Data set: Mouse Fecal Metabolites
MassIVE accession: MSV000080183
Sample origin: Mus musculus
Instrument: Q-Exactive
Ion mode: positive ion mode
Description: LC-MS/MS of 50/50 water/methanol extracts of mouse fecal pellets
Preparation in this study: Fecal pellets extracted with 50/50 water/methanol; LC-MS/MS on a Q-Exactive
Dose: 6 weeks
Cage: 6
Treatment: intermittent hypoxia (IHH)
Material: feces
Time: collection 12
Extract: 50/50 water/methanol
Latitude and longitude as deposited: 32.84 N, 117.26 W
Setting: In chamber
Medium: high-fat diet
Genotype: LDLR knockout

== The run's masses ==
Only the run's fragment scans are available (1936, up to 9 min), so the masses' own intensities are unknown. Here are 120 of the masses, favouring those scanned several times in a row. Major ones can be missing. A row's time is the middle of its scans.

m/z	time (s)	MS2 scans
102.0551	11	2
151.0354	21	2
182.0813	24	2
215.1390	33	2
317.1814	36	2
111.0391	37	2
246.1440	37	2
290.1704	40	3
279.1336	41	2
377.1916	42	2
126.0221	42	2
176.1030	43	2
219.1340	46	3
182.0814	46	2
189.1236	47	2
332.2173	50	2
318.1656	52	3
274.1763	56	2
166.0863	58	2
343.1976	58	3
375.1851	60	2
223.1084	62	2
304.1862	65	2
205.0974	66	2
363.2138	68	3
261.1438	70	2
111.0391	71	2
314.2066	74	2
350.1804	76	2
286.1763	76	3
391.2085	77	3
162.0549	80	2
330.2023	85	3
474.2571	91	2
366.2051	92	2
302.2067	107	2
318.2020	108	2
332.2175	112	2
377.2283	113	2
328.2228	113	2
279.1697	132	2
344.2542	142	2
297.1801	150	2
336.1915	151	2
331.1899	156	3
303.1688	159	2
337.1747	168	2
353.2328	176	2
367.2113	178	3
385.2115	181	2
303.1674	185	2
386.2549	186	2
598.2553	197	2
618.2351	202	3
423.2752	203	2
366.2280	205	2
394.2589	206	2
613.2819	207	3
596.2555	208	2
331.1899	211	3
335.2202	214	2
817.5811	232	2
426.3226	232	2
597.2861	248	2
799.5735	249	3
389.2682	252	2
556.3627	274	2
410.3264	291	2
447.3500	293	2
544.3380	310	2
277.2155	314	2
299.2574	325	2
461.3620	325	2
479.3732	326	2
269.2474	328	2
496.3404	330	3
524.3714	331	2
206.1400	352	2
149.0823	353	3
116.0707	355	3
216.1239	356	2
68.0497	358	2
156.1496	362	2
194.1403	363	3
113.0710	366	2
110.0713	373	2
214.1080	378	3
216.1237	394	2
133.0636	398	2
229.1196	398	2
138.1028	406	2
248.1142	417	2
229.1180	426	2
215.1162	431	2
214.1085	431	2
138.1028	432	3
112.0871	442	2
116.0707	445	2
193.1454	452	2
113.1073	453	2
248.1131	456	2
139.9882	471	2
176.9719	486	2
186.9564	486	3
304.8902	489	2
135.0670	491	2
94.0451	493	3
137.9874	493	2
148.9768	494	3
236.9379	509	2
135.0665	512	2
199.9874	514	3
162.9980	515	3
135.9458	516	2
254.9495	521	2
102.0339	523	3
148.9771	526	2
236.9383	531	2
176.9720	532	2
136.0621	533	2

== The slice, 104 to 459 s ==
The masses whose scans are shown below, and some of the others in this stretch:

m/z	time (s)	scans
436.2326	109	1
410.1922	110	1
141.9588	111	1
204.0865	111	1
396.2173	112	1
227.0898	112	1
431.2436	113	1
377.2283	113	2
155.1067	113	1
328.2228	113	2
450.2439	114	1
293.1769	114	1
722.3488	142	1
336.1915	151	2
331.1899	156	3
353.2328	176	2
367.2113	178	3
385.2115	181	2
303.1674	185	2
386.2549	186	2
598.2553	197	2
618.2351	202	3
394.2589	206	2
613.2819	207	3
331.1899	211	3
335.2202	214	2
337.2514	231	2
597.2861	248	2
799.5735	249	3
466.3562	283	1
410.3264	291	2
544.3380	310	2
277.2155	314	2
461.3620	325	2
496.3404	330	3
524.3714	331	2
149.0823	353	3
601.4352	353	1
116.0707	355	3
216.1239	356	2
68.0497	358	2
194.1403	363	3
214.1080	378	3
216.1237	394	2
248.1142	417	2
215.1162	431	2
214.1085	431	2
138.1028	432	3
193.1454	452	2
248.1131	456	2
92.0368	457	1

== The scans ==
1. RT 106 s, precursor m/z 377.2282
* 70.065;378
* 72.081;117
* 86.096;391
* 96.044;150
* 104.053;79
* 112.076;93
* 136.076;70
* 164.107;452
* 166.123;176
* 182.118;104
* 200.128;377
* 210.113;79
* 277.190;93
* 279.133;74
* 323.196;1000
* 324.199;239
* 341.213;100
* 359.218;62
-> C17H33N2O7+; most likely C17H32N2O7 as [M+H]+. No structure assigned. Confidence 0.72.
Fragment ions: 359.218 = C17H31N2O6+ (H2O lost) | 323.196 = C17H27N2O4+ (3 H2O lost) | 279.133 = C14H19N2O4+ | 277.190 = C16H25N2O2+ | 200.128 = C10H18NO3+ | 182.118 = C10H16NO2+ | 166.123 = C10H16NO+ | 164.107 = C10H14NO+ | 136.076 = C8H10NO+ | 112.076 = C6H10NO+ | 96.044 = C5H6NO+ | 86.096 = C5H12N+ | 72.081 = C4H10N+ | 70.065 = C4H8N+

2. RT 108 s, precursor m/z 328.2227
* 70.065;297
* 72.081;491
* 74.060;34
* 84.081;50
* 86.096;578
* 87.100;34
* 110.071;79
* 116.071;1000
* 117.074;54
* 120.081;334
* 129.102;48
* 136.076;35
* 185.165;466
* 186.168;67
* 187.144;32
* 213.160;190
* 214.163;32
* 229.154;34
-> C16H30N3O4+; most likely C16H29N3O4 as [M+H]+. No structure assigned. Confidence 0.97.
Candidates for C16H29N3O4 [M+H]+, with the chance of each: Ile-Val-Pro, CCC(C)C(N)C(=O)NC(C(=O)N1CCCC1C(=O)O)C(C)C 0.10 | Val-Ile-Pro, CCC(C)C(NC(=O)C(N)C(C)C)C(=O)N1CCCC1C(=O)O 0.08 | Leu-Val-Pro, CC(C)CC(N)C(=O)NC(C(=O)N1CCCC1C(=O)O)C(C)C 0.06 | Val-Leu-Pro, CC(C)CC(NC(=O)C(N)C(C)C)C(=O)N1CCCC1C(=O)O 0.04 | none of these 0.72
Fragment ions: 213.160 = C11H21N2O2+ | 185.165 = C10H21N2O+ | 129.102 = C6H13N2O+ | 120.081 = C8H10N+ | 116.071 = C5H10NO2+ | 110.071 = C5H8N3+ | 86.096 = C5H12N+ | 84.081 = C5H10N+ | 72.081 = C4H10N+ | 70.065 = C4H8N+

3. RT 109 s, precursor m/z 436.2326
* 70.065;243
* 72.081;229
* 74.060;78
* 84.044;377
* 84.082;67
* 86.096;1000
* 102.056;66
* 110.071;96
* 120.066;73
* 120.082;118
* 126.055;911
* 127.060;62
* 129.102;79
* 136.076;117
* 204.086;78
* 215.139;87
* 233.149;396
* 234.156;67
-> Ion formula probably C18H34N3O9+. Confidence 0.67.
Fragment ions: 233.149 = C10H21N2O4+ | 215.139 = C10H19N2O3+ | 204.086 = C8H14NO5+ | 136.076 = C8H10NO+ | 129.102 = C6H13N2O+ | 126.055 = C6H8NO2+ | 120.066 = C4H10NO3+ | 110.071 = C5H8N3+ | 102.056 = C4H8NO2+ | 86.096 = C5H12N+ | 84.082 = C5H10N+ | 84.044 = C4H6NO+ | 74.060 = C3H8NO+ | 72.081 = C4H10N+ | 70.065 = C4H8N+

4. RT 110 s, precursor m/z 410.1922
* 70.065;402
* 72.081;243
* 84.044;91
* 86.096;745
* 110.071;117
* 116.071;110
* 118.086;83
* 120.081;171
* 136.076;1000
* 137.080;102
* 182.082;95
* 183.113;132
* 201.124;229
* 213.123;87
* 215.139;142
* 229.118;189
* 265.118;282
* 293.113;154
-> C19H28N3O7+; most likely C19H27N3O7 as [M+H]+. No structure assigned. Confidence 1.00.
Candidates for C19H27N3O7 [M+H]+, with the chance of each: Tyr-Glu-Val, CC(C)C(NC(=O)C(CCC(=O)O)NC(=O)C(N)Cc1ccc(O)cc1)C(=O)O 0.14 | Glu-Tyr-Val, CC(C)C(NC(=O)C(Cc1ccc(O)cc1)NC(=O)C(N)CCC(=O)O)C(=O)O 0.05 | none of these 0.81
Fragment ions: 293.113 = C14H17N2O5+ | 265.118 = C13H17N2O4+ | 229.118 = C10H17N2O4+ | 215.139 = C10H19N2O3+ | 213.123 = C10H17N2O3+ | 201.124 = C9H17N2O3+ | 183.113 = C9H15N2O2+ | 182.082 = C9H12NO3+ | 136.076 = C8H10NO+ | 120.081 = C8H10N+ | 118.086 = C5H12NO2+ | 116.071 = C5H10NO2+ | 110.071 = C5H8N3+ | 86.096 = C5H12N+ | 84.044 = C4H6NO+ | 72.081 = C4H10N+ | 70.065 = C4H8N+

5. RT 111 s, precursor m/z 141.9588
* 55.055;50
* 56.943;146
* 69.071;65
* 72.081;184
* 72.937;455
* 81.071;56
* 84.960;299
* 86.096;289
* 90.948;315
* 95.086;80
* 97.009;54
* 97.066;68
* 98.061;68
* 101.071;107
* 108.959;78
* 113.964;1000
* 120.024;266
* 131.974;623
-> Reads as inorganic or metal-containing ion. Confidence 0.80.

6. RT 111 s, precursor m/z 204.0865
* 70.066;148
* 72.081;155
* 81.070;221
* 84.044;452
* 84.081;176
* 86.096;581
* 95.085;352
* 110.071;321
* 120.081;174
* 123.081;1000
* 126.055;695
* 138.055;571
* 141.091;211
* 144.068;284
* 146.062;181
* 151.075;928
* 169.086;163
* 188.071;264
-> Composition C8H14NO5+; not identified further.

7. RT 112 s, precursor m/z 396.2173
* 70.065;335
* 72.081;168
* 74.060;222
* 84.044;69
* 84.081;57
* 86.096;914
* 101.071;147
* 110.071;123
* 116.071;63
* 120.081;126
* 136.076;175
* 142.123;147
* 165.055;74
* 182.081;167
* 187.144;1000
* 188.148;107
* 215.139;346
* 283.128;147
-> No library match. No formula scored well. Small ions: 120.081 C8H10N+, 116.071 C5H10NO2+, 101.071 C4H9N2O+, 86.096 C5H12N+, 84.081 C5H10N+, 84.044 C4H6NO+, 74.060 C3H8NO+, 72.081 C4H10N+, 70.065 C4H8N+. Often a marker: 70.065 (proline immonium); isomers are possible.

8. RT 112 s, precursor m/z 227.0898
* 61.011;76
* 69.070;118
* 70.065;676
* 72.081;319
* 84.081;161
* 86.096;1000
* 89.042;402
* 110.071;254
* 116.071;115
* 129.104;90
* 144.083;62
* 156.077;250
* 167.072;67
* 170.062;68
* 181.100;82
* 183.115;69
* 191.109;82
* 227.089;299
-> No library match. No formula scored well. Small ions: 116.071 C5H10NO2+, 84.081 C5H10N+, 72.081 C4H10N+, 70.065 C4H8N+, 69.070 C5H9+. Often a marker: 84.081 (lysine or pipecolate immonium), 70.065 (proline immonium); isomers are possible.

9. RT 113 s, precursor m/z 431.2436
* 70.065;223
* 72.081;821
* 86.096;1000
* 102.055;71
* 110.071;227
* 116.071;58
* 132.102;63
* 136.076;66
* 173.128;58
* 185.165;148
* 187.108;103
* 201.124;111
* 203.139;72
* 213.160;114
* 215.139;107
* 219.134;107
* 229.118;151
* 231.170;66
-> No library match. No formula scored well. Small ions: 116.071 C5H10NO2+, 102.055 C4H8NO2+, 86.096 C5H12N+, 72.081 C4H10N+, 70.065 C4H8N+. Often a marker: 86.096 (leucine or isoleucine immonium), 70.065 (proline immonium); isomers are possible.

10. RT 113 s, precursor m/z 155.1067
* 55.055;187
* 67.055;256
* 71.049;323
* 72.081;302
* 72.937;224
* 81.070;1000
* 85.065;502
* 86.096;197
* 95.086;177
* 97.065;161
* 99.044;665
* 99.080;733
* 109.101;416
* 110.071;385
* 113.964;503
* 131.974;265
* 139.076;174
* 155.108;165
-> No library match. No formula scored well. Neutral losses: CH2O2 to 109.101, C4H8 to 99.044, C2H4O2 to 95.086. Small ions: 109.101 C8H13+, 95.086 C7H11+, 86.096 C5H12N+, 81.070 C6H9+, 67.055 C5H7+, 55.055 C4H7+. Often a marker: 86.096 (leucine or isoleucine immonium); isomers are possible.

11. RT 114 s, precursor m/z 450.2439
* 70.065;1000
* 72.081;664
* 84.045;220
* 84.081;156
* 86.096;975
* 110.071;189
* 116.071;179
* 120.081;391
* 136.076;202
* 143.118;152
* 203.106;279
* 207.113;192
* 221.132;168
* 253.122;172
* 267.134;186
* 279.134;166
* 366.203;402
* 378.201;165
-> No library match. No formula scored well. Small ions: 120.081 C8H10N+, 116.071 C5H10NO2+, 86.096 C5H12N+, 84.081 C5H10N+, 84.045 C4H6NO+, 72.081 C4H10N+, 70.065 C4H8N+. Often a marker: 120.081 (phenylalanine immonium), 86.096 (leucine or isoleucine immonium), 84.081 (lysine or pipecolate immonium); isomers are possible.

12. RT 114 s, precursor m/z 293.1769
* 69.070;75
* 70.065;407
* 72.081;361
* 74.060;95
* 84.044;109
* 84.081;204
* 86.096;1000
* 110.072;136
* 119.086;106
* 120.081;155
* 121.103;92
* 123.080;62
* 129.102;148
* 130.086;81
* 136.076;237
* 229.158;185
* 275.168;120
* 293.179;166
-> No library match. No formula scored well. Small ions: 120.081 C8H10N+, 119.086 C9H11+, 86.096 C5H12N+, 84.081 C5H10N+, 84.044 C4H6NO+, 74.060 C3H8NO+, 72.081 C4H10N+, 70.065 C4H8N+, 69.070 C5H9+. Often a marker: 120.081 (phenylalanine immonium), 86.096 (leucine or isoleucine immonium), 84.081 (lysine or pipecolate immonium); isomers are possible.

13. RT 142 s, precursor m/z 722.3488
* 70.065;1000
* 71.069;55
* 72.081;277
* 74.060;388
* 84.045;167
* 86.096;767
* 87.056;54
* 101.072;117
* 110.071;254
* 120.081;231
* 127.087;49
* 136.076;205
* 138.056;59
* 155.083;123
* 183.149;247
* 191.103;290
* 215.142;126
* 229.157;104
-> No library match. No formula scored well. Small ions: 120.081 C8H10N+, 101.072 C4H9N2O+, 87.056 C3H7N2O+, 86.096 C5H12N+, 84.045 C4H6NO+, 74.060 C3H8NO+, 72.081 C4H10N+, 70.065 C4H8N+. Often a marker: 120.081 (phenylalanine immonium), 86.096 (leucine or isoleucine immonium), 84.045 (glutamate or glutamine fragment); isomers are possible.

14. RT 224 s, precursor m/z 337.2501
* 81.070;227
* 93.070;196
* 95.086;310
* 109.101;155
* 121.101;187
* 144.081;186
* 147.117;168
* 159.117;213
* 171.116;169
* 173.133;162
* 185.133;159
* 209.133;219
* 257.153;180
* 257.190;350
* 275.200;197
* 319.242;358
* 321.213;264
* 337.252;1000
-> Ion formula probably C24H33O+. This scan alone may not settle the call. Confidence 0.83.
Fragment ions: 337.252 = C24H33O+ (precursor) | 319.242 = C24H31+ (H2O lost) | 257.190 = C18H25O+ (C6H8 lost) | 209.133 = C16H17+ | 185.133 = C14H17+ | 173.133 = C13H17+ | 171.116 = C13H15+ | 159.117 = C12H15+ | 147.117 = C11H15+ | 121.101 = C9H13+ | 109.101 = C8H13+ | 95.086 = C7H11+ | 93.070 = C7H9+ | 81.070 = C6H9+

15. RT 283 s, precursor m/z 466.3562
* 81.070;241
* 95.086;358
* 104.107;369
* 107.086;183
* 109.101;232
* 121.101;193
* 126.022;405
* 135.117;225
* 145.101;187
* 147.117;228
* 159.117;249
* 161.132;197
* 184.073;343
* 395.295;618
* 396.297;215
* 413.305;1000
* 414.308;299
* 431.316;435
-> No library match. No formula scored well. Small ions: 161.132 C12H17+, 159.117 C12H15+, 147.117 C11H15+, 145.101 C11H13+, 135.117 C10H15+, 121.101 C9H13+, 109.101 C8H13+, 107.086 C8H11+, 104.107 C5H14NO+, 95.086 C7H11+, 81.070 C6H9+. Often a marker: 104.107 (choline); isomers are possible.

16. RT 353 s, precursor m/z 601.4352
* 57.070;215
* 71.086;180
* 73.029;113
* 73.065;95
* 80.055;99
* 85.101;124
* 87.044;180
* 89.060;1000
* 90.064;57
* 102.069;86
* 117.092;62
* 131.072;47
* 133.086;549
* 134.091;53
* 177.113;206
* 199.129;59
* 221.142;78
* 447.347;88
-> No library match. No formula scored well. Small ions: 89.060 C4H9O2+, 87.044 C4H7O2+, 85.101 C6H13+, 73.029 C3H5O2+, 71.086 C5H11+, 57.070 C4H9+. Often a marker: 89.060 (polyethylene glycol unit); isomers are possible.

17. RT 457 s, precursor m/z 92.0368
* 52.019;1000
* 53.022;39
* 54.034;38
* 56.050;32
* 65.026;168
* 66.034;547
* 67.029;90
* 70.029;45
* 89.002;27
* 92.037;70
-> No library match. No formula scored well. Neutral losses: HCN to 65.026. Small ions: 52.019 C3H2N+.

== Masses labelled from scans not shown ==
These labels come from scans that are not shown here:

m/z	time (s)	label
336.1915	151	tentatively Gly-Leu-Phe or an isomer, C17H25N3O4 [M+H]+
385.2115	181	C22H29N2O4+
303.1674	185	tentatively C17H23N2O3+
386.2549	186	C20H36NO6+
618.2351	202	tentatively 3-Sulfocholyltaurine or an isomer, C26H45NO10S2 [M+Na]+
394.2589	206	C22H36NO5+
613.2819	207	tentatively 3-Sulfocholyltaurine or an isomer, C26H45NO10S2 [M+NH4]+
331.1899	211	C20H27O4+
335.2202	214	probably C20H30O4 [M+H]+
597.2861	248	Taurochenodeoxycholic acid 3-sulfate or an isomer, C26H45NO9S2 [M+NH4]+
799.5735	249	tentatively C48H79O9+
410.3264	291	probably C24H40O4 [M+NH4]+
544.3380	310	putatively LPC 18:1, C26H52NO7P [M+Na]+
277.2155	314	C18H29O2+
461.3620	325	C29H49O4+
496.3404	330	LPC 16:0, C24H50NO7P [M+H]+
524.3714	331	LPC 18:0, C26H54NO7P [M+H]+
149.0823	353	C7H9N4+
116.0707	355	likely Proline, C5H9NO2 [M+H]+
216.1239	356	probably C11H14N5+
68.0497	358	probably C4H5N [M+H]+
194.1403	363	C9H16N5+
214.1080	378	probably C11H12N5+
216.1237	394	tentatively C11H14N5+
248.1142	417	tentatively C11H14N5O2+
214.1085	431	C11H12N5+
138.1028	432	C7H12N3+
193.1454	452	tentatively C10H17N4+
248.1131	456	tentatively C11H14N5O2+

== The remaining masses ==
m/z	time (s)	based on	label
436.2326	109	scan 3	tentatively C18H34N3O9+
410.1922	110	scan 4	probably C19H27N3O7 [M+H]+
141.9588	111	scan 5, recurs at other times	probably an inorganic or metal-containing ion (perhaps background, or a peak's tail)
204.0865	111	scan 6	probably C8H14NO5+
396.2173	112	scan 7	not assigned
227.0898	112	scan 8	not assigned
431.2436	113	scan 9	not assigned
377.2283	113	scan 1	probably C17H32N2O7 [M+H]+
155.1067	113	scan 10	not assigned
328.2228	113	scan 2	probably C16H29N3O4 [M+H]+
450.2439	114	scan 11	not assigned
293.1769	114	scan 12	not assigned
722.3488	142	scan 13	not assigned
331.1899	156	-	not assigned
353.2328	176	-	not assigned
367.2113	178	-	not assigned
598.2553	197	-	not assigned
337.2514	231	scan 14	tentatively C24H33O+
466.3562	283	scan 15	not assigned
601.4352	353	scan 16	not assigned
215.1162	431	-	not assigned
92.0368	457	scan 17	not assigned